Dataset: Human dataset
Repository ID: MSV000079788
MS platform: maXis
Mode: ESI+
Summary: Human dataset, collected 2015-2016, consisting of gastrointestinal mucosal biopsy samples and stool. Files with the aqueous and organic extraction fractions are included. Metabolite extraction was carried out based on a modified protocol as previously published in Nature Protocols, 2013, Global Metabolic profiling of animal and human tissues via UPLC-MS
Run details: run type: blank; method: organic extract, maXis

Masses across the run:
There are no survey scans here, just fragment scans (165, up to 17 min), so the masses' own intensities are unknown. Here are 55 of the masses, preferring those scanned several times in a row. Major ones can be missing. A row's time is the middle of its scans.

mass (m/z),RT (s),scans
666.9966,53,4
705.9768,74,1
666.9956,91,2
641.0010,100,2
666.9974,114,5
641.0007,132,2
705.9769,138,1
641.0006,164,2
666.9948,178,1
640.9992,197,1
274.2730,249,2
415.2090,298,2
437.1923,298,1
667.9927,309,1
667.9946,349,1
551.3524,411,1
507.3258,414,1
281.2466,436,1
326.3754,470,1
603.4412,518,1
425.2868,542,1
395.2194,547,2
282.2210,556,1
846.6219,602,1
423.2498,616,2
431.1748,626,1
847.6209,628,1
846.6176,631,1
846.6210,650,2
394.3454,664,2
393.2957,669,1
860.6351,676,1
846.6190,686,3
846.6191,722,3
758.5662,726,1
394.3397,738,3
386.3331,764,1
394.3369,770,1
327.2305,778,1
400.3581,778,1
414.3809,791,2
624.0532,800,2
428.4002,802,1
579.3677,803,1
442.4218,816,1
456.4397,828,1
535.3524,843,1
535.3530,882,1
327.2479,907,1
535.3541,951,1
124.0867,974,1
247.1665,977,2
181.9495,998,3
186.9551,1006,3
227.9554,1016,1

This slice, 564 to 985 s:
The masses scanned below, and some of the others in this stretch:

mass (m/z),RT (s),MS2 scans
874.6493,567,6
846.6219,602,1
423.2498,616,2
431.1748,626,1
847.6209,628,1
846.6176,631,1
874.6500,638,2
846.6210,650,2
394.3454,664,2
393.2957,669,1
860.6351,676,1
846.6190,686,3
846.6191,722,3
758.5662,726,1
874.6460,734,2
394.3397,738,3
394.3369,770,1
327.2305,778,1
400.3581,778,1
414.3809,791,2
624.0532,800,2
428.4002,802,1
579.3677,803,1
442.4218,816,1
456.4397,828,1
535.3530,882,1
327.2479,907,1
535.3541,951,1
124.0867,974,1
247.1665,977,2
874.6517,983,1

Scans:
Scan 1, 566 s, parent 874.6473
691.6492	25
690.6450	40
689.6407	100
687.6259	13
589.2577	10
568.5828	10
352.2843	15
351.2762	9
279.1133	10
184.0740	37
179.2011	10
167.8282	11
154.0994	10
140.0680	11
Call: Lipid: PS 42:1 (C48H92NO10P, [M+H]+).
Peak assignments: 689.6407: C45H85O4+; 687.6259: C45H83O4+; 568.5828: C40H74N+; 352.2843: C21H38NO3+; 279.1133: C15H20O3P+

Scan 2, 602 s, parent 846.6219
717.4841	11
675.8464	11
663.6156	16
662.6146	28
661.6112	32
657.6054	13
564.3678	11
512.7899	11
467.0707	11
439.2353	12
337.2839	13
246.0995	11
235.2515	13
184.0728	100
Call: [M+H]+ of PS 40:1, C46H88NO10P (rule-based lipid annotation).
Peak assignments: 662.6146: C39H85NO4P+; 661.6112: C43H81O4+; 439.2353: C27H36O3P+; 337.2839: C18H42O3P+

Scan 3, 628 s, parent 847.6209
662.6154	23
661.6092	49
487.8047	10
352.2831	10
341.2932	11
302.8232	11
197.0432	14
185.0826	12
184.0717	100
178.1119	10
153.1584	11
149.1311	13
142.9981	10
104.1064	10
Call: A weak lead: PS 40:1, C46H88NO10P, [M+H]+. The selected precursor is its M+1 isotope peak. (p = 0.63)

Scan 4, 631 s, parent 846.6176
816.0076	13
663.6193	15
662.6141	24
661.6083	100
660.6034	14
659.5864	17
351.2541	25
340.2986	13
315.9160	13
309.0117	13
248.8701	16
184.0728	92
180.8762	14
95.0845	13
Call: [M+H]+ of PS 40:1, C46H88NO10P (rule-based lipid annotation).
Peak assignments: 660.6034: C39H83NO4P+; 351.2541: C21H35O4+; 340.2986: C24H38N+; 95.0845: C7H11+

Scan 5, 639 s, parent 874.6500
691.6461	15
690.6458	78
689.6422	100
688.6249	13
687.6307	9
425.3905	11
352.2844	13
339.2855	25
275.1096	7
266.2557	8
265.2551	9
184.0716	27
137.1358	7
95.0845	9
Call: Lipid: PS 42:1 (C48H92NO10P, [M+H]+).
Peak assignments: 690.6458: C41H89NO4P+; 689.6422: C45H85O4+; 688.6249: C44H82NO4+; 687.6307: C45H83O4+; 352.2844: C21H38NO3+; 339.2855: C21H39O3+; 275.1096: C12H19O7+; 95.0845: C7H11+

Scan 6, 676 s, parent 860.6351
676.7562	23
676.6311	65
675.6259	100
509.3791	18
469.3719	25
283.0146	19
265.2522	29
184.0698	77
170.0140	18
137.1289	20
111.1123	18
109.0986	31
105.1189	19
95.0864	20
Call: [M+H]+ of PS 41:1, C47H90NO10P (rule-based lipid annotation). Sum composition; the individual chains are not resolved.
Peak assignments: 676.6311: C40H87NO4P+; 675.6259: C44H83O4+; 509.3791: C30H53O6+; 265.2522: C18H33O+; 95.0864: C7H11+

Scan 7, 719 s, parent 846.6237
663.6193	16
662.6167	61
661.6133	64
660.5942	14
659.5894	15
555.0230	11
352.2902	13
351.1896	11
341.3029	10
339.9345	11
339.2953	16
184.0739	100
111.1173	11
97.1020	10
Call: Lipid: PS 40:1 (C46H88NO10P, [M+H]+).
Peak assignments: 662.6167: C39H85NO4P+; 661.6133: C43H81O4+; 660.5942: C42H78NO4+; 351.1896: C16H32O6P+; 341.3029: C21H41O3+; 111.1173: C8H15+; 97.1020: C7H13+

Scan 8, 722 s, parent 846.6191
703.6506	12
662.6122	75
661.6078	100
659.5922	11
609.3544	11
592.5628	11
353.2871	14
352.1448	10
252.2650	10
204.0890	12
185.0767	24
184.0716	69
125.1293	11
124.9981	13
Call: Level 3: PS 40:1 | C46H88NO10P | [M+H]+.
Peak assignments: 592.5628: C38H74NO3+

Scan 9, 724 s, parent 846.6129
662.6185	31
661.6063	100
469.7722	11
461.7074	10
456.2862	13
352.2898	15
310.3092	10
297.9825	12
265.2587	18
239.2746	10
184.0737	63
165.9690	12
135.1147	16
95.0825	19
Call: Best ion formula, uncertain: C46H89NO10P+. (p = 0.57).
Peak assignments: 662.6185: C39H85NO4P+; 310.3092: C20H40NO+; 239.2746: C17H35+

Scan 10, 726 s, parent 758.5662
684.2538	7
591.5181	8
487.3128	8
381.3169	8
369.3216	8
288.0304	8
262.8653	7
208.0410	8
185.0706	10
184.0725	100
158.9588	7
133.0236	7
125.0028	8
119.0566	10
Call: Lipid: PC 34:2 (C42H80NO8P, [M+H]+).
Peak assignments: 381.3169: C27H41O+; 184.0725: C5H15NO4P+

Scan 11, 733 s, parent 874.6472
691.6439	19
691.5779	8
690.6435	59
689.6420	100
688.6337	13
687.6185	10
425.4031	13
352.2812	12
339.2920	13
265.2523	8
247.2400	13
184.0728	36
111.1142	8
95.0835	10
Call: [M+H]+ of PS 42:1, C48H92NO10P (rule-based lipid annotation).
Peak assignments: 691.5779: C43H80O4P+; 689.6420: C45H85O4+; 688.6337: C41H87NO4P+; 352.2812: C21H38NO3+; 265.2523: C18H33O+; 247.2400: C18H31+

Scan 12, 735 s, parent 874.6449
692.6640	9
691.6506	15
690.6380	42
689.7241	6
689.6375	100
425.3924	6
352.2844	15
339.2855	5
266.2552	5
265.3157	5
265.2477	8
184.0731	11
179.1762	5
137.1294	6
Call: Probably PS 42:1, C48H92NO10P, as [M+H]+. (p = 0.74).
Peak assignments: 352.2844: C21H38NO3+; 339.2855: C21H39O3+; 184.0731: C5H15NO4P+

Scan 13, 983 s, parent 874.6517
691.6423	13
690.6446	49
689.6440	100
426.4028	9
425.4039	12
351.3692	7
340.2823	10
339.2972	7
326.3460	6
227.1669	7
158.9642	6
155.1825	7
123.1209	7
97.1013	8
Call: Level 3: PS 42:1 | C48H92NO10P | [M+H]+. Only the total of carbons and double bonds is known.
Peak assignments: 689.6440: C45H85O4+; 340.2823: C20H38NO3+; 97.1013: C7H13+

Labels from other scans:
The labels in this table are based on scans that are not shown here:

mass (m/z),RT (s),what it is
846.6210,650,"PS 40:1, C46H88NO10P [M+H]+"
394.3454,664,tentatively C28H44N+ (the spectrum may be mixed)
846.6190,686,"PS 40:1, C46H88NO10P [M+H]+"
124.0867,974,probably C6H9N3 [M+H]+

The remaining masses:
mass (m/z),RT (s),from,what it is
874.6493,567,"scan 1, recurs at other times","PS 42:1, C48H92NO10P [M+H]+ (perhaps background, or a peak's tail)"
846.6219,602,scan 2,"PS 40:1, C46H88NO10P [M+H]+"
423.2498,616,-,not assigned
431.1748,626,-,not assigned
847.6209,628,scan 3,perhaps an isotope peak of C46H89NO10P+
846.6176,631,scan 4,"PS 40:1, C46H88NO10P [M+H]+"
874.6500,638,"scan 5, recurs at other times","PS 42:1, C48H92NO10P [M+H]+ (perhaps background, or a peak's tail)"
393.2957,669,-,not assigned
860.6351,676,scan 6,"PS 41:1, C47H90NO10P [M+H]+"
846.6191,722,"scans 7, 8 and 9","PS 40:1, C46H88NO10P [M+H]+"
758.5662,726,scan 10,"PC 34:2, C42H80NO8P [M+H]+"
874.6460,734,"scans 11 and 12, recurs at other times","PS 42:1, C48H92NO10P [M+H]+ (perhaps background, or a peak's tail)"
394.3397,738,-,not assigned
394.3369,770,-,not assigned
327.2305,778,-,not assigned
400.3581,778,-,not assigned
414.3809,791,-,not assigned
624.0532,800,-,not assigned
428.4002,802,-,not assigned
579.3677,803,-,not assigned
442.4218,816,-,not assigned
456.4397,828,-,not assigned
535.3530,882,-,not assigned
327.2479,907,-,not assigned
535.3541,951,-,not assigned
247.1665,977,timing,probably [2M+H]+ of the molecule that gives 124.0867 (C6H9N3)
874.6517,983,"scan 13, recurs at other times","PS 42:1, C48H92NO10P [M+H]+ (perhaps background, or a peak's tail)"

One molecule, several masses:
- At 974 s, 2 masses probably come from one molecule, C6H9N3: 124.0867 [M+H]+ and 247.1665 [2M+H]+.